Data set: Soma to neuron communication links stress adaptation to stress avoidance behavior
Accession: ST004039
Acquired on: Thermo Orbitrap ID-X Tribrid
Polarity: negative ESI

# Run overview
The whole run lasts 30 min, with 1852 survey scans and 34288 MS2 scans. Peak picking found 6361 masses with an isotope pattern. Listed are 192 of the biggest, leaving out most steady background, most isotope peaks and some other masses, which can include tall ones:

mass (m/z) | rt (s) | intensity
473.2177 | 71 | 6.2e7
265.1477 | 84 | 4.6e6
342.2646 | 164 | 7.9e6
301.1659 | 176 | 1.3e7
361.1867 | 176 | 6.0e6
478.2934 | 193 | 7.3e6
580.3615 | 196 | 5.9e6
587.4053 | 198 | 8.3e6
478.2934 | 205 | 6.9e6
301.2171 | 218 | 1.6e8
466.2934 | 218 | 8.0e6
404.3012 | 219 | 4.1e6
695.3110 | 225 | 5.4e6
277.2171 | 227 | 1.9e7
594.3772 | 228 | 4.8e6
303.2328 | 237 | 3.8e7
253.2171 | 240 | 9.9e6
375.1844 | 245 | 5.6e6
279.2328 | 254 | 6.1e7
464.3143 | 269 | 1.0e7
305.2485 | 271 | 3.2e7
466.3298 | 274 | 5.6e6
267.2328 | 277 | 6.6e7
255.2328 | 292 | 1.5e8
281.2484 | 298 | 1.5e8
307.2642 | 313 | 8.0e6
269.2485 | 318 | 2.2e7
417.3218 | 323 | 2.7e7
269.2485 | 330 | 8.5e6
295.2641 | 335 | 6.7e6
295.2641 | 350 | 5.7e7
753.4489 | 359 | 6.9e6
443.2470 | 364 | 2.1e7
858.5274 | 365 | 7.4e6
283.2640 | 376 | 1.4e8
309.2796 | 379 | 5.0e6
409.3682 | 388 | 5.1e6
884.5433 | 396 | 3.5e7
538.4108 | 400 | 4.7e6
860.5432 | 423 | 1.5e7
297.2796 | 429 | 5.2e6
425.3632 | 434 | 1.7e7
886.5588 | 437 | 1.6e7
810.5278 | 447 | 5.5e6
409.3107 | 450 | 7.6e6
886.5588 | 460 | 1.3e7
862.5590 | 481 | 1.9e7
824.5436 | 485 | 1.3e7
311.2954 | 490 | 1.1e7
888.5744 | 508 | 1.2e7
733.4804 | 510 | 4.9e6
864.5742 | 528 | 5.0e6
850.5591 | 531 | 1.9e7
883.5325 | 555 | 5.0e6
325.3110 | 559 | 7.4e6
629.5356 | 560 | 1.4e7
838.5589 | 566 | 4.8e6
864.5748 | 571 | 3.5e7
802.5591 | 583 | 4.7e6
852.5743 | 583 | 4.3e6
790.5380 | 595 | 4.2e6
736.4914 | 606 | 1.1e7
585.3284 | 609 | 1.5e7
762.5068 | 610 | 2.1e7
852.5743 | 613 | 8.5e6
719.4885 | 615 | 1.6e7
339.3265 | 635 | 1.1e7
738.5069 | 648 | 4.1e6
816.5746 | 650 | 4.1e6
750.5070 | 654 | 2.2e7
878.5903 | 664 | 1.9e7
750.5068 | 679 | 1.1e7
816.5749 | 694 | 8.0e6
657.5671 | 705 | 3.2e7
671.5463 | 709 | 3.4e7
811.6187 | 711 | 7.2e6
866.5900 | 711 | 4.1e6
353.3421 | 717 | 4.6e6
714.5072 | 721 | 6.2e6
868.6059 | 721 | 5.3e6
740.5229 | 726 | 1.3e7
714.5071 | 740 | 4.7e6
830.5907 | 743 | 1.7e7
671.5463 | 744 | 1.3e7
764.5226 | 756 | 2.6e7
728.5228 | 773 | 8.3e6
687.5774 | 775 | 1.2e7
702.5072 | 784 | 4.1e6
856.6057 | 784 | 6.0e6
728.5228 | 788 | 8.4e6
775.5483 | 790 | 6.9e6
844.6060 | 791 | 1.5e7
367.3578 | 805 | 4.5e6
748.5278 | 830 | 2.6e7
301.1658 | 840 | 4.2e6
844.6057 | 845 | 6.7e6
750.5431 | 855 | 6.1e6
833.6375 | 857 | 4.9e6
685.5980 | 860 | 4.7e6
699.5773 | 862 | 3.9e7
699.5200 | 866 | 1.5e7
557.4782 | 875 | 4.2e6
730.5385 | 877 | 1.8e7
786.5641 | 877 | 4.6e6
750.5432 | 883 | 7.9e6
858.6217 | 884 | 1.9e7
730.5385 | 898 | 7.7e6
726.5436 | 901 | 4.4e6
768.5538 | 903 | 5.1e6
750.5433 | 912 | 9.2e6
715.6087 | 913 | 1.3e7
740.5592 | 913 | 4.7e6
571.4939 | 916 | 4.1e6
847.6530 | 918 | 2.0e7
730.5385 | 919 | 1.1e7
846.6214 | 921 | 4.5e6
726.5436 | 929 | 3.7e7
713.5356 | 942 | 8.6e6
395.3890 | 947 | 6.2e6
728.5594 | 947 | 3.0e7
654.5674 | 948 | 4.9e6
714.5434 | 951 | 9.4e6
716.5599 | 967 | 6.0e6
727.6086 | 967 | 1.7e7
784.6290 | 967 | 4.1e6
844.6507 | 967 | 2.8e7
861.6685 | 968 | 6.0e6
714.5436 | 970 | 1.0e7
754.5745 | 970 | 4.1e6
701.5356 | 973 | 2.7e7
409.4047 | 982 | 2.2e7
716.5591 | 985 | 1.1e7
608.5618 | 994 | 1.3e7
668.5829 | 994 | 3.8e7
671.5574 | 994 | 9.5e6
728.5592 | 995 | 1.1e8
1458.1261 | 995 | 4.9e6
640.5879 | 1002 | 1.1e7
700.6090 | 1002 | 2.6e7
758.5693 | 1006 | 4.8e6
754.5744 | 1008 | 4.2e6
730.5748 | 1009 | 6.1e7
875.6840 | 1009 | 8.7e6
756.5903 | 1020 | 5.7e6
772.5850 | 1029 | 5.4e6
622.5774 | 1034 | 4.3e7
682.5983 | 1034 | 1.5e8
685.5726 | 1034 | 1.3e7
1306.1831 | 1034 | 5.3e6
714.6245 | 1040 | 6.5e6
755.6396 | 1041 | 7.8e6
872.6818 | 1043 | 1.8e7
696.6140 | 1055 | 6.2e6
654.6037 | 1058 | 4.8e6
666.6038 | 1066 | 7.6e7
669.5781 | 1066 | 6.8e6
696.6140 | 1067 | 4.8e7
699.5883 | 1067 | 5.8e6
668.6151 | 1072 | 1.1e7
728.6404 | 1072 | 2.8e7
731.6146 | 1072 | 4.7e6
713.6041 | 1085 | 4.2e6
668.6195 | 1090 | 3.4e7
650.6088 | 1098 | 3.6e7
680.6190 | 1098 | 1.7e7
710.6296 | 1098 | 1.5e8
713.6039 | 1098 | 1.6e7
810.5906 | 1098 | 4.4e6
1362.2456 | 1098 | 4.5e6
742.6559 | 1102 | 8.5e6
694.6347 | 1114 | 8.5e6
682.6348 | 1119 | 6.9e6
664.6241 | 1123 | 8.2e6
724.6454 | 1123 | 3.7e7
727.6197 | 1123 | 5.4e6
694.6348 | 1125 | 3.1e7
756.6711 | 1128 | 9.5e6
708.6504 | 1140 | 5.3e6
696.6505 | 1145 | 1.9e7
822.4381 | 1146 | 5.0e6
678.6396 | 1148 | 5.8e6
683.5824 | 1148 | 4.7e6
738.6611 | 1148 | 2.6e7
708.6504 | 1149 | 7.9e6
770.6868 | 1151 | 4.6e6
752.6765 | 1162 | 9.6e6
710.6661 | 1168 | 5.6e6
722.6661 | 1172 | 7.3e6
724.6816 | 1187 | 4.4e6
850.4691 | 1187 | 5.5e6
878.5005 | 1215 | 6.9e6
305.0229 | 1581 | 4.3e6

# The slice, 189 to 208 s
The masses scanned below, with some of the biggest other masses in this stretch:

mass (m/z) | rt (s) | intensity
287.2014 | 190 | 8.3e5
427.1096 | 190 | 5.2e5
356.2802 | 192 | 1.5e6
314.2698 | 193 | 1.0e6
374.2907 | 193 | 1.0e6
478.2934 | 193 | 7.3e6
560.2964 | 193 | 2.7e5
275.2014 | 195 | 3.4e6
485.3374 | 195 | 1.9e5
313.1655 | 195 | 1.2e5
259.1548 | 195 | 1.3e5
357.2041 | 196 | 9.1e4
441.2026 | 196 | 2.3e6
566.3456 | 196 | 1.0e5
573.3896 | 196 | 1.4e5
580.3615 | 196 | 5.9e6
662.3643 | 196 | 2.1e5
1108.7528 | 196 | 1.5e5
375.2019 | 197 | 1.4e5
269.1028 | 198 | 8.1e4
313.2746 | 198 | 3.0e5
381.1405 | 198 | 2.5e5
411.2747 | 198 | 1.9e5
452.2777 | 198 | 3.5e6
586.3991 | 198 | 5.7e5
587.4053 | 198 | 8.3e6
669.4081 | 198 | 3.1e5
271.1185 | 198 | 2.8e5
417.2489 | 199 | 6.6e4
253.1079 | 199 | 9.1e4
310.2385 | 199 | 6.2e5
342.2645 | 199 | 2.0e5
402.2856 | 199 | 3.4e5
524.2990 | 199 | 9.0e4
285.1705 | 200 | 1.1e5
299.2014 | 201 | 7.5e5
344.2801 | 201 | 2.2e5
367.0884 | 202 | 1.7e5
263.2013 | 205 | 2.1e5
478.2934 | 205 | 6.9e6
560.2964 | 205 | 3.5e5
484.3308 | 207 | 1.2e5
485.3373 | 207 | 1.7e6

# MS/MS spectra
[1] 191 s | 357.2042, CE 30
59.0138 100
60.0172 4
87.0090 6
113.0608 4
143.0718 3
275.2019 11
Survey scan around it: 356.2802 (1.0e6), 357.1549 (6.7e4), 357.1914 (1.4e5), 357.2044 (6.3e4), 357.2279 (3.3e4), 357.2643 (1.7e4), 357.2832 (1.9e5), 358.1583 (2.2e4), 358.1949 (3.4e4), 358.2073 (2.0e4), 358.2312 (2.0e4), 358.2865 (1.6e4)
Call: Candidate ion formulas, none certain: C15H34O7P- 0.49. The spectrum may be mixed.

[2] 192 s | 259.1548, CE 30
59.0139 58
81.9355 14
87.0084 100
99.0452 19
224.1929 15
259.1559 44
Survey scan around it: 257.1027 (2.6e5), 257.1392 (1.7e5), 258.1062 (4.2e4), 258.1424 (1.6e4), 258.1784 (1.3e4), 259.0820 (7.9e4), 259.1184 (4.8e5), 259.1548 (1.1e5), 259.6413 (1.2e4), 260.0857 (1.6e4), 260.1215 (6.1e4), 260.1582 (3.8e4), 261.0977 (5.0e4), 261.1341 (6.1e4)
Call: Unassigned. The spectrum may be mixed.

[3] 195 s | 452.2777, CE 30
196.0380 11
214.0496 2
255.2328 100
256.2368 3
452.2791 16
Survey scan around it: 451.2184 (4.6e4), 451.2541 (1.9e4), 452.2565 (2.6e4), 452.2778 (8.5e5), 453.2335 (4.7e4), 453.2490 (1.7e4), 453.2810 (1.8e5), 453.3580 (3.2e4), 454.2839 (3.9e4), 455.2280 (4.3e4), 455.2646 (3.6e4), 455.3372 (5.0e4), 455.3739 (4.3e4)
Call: lysophosphatidylethanolamine; LPE 16:0; C21H44NO7P; [M-H]-.
Peak formulas, by exact mass:
  196.0380 C5H11NO5P-
  255.2328 C16H31O2-
  452.2791 C21H43NO7P- (precursor)

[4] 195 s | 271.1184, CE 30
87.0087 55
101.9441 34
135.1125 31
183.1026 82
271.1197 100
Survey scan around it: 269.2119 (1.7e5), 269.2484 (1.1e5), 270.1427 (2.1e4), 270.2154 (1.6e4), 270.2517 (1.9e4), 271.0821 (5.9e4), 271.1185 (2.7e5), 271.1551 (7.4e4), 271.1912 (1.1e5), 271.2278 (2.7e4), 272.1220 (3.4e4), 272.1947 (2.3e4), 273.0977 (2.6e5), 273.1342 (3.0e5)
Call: Ion formula probably C13H19O6-. The spectrum may be mixed.
Peak formulas, by exact mass:
  87.0087 C3H3O3-
  183.1026 C10H15O3- loss of C3H4O3
  271.1197 C13H19O6- (precursor)

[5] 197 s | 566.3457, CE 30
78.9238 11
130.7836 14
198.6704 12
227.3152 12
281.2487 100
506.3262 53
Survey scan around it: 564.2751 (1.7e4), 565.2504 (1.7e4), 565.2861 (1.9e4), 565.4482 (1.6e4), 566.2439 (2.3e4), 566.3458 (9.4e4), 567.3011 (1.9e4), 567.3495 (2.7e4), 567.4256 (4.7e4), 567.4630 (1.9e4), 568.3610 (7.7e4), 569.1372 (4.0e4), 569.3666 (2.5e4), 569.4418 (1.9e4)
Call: A weak lead: LPC 18:1, C26H52NO7P, [M+HCOO]-.
Peak formulas, by exact mass:
  281.2487 C18H33O2-
  506.3262 C25H49NO7P- loss of C2H4O2

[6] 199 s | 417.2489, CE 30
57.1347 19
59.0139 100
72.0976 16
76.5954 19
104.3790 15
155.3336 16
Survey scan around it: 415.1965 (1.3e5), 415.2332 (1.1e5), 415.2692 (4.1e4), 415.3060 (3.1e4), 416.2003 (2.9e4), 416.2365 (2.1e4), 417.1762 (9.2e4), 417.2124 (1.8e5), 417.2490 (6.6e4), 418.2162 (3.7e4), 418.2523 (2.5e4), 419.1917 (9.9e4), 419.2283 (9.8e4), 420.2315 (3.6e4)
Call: Ion formula probably C21H37O8-. A better scan would help confirm this. The spectrum may be mixed.
Peak formulas, by exact mass:
  59.0139 C2H3O2-

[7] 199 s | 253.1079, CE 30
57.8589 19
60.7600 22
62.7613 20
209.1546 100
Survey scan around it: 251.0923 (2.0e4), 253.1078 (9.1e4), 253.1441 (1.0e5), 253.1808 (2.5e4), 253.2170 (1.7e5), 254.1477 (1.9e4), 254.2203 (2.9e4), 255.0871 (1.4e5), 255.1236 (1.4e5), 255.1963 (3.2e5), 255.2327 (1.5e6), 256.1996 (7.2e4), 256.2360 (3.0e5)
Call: Ion formula probably C13H17O5-. This ion alone may not settle the call. The spectrum may be mixed.

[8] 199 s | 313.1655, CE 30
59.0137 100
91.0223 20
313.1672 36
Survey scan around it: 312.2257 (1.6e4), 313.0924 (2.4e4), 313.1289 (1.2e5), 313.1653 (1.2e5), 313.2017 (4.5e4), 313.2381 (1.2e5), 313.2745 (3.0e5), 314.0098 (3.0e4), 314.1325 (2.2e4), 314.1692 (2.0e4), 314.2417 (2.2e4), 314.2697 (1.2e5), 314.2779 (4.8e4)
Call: Ion formula C16H25O6-; adduct and structure open. A better scan would help confirm this. The spectrum may be mixed.
Possible structures for C15H24O4 [M+HCOO]- (probability):
  21% CC1CCC2C(C)COC3OC4(C)CCC1C32OO4
  3% Peribysin P, C=C(CO)C12OC1C1(C)C(C)CCCC1C(O)C2O
  76% something else
Peak formulas, by exact mass:
  59.0137 C2H3O2-
  313.1672 C16H25O6- (precursor)

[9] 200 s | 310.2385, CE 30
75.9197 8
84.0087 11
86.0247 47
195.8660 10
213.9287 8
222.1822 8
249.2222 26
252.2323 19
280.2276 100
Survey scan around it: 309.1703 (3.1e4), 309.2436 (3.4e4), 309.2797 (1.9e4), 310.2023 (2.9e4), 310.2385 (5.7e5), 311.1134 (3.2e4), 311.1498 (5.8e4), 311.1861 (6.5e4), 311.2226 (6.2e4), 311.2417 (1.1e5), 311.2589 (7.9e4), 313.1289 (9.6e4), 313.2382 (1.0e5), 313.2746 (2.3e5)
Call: Ion formula C18H32NO3-; adduct and structure open.
Peak formulas, by exact mass:
  84.0087 C3H2NO2-
  86.0247 C3H4NO2-
  249.2222 C17H29O- loss of CH3NO2
  252.2323 C16H30NO- loss of C2H2O2
  280.2276 C17H30NO2- loss of CH2O

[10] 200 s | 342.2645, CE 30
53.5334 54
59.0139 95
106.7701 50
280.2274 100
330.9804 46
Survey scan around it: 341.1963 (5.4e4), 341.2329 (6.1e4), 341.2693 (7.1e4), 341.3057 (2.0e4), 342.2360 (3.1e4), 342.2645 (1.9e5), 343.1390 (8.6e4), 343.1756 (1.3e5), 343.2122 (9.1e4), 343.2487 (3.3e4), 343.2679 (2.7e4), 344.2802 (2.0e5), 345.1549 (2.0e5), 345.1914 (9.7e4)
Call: Ion formula C19H36NO4-; adduct and structure open.
Peak formulas, by exact mass:
  59.0139 C2H3O2-
  280.2274 C17H30NO2- loss of C2H6O2

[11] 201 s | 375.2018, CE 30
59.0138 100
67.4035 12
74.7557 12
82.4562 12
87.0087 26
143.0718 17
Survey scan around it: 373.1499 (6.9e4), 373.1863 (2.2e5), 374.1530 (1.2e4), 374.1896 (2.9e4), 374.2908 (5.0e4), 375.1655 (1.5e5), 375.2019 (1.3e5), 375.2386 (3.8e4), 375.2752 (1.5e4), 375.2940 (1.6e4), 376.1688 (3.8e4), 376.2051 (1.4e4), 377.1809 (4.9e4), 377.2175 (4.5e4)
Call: Ion formula C18H31O8-; adduct and structure open. The spectrum may be mixed.
Peak formulas, by exact mass:
  59.0138 C2H3O2-
  87.0087 C3H3O3-
  143.0718 C7H11O3-

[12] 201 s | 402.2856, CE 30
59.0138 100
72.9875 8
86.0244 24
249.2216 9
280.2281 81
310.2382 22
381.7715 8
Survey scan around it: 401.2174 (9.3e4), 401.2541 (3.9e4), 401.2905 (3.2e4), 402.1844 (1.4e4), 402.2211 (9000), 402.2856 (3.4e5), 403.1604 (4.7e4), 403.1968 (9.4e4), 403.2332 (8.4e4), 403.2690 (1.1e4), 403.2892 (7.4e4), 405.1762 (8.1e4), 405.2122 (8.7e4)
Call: Ion formula C21H40NO6-; adduct and structure open. A better scan would help confirm this.
Peak formulas, by exact mass:
  59.0138 C2H3O2-
  86.0244 C3H4NO2-
  249.2216 C17H29O-
  280.2281 C17H30NO2-
  310.2382 C18H32NO3- loss of C3H8O3

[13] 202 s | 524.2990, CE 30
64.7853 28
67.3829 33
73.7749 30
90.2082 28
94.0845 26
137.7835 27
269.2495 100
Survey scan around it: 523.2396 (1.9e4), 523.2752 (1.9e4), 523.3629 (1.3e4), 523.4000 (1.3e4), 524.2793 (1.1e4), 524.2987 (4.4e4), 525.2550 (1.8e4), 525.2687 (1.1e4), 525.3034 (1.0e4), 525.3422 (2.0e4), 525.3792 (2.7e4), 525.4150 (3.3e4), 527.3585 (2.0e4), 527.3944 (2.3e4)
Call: Ion formula C24H47NO9P-; adduct and structure open. This ion alone may not settle the call. Some main peaks are unassigned, so the spectrum may be mixed.

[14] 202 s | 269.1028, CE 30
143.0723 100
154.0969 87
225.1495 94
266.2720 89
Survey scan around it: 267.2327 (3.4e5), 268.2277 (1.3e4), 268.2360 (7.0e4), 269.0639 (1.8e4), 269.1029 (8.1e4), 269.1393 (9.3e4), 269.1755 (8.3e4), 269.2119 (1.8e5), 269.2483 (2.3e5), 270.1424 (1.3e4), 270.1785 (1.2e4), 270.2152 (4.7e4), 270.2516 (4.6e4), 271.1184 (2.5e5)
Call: Ion formula probably C13H17O6-. This ion alone may not settle the call. The spectrum may be mixed.

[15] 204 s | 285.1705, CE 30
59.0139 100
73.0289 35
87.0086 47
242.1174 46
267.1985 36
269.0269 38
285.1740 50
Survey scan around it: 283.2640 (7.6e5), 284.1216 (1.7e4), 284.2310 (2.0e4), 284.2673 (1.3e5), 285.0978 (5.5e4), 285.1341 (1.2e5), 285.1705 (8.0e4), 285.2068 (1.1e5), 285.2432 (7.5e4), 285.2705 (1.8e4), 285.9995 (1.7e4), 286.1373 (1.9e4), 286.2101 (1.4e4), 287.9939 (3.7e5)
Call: Ion formula probably C15H25O5-. The spectrum may be mixed.
Peak formulas, by exact mass:
  59.0139 C2H3O2-
  73.0289 C3H5O2-
  87.0086 C3H3O3-
  285.1740 C15H25O5- (precursor)

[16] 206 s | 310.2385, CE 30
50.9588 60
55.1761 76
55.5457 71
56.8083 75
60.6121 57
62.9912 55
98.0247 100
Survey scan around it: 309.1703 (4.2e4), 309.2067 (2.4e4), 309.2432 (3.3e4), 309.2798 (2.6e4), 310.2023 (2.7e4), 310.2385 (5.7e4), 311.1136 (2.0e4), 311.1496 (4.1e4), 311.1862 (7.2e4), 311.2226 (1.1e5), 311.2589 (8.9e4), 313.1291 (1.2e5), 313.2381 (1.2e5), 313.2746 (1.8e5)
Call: Elutes with scan 12, whose fragments include this mass, so it may be a piece broken off in the ion source. From this scan alone: Ion formula probably C18H32NO3-. A better scan would help confirm this. Some main peaks are unassigned, so the spectrum may be mixed.

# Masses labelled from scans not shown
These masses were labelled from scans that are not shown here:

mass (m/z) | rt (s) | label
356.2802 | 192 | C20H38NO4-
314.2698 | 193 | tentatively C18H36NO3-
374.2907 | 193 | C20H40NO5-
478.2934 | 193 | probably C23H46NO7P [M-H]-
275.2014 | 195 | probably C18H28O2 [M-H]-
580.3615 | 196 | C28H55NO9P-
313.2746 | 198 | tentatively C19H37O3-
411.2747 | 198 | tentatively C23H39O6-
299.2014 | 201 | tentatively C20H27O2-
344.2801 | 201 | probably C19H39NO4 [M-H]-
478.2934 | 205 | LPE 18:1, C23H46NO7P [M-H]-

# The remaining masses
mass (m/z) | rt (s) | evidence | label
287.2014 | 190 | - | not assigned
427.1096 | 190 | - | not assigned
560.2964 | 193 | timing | probably [M-H+CH3COONa]- of the molecule that gives 478.2934 (C23H46NO7P)
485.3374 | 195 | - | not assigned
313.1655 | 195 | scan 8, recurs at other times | probably C16H25O6- (the spectrum may be mixed) (perhaps background, or a peak's tail)
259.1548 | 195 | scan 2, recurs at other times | not assigned (perhaps background, or a peak's tail)
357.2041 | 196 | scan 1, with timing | probably [M-H+CH3COONa]- of the molecule that gives 275.2014 (C18H28O2)
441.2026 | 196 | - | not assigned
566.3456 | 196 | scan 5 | tentatively LPC 18:1, C26H52NO7P [M+HCOO]-
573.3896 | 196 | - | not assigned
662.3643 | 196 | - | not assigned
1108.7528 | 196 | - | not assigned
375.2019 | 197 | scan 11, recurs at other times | C18H31O8- (the spectrum may be mixed) (perhaps background, or a peak's tail)
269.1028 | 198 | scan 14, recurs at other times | tentatively C13H17O6- (the spectrum may be mixed) (perhaps background, or a peak's tail)
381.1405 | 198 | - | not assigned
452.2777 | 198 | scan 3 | LPE 16:0, C21H44NO7P [M-H]-
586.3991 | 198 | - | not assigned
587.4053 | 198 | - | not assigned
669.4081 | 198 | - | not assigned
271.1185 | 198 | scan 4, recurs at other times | tentatively C13H19O6- (the spectrum may be mixed) (perhaps background, or a peak's tail)
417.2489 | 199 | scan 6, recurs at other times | tentatively C21H37O8- (the spectrum may be mixed) (perhaps background, or a peak's tail)
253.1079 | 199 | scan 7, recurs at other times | tentatively C13H17O5- (the spectrum may be mixed) (perhaps background, or a peak's tail)
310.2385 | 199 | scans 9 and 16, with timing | C18H32NO3-, probably an in-source fragment of the molecule that gives 402.2856 (C21H40NO6-)
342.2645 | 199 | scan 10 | C19H36NO4-
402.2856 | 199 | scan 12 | probably C21H40NO6-
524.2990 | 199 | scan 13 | probably C24H47NO9P- (the spectrum may be mixed)
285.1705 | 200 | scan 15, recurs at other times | tentatively C15H25O5- (the spectrum may be mixed) (perhaps background, or a peak's tail)
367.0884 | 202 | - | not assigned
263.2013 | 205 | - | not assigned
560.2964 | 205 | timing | probably [M-H+CH3COONa]- of the molecule that gives 478.2934 (LPE 18:1)
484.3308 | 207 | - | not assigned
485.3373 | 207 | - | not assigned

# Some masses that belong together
- At 193 s, 2 masses probably come from one molecule, C23H46NO7P: 478.2934 [M-H]- and 560.2964 [M-H+CH3COONa]-.
- At 195 s, 2 masses probably come from one molecule, C18H28O2: 275.2014 [M-H]- and 357.2041 [M-H+CH3COONa]-.
- At 205 s, 2 masses probably come from one molecule, LPE 18:1 (C23H46NO7P): 478.2934 [M-H]- and 560.2964 [M-H+CH3COONa]-.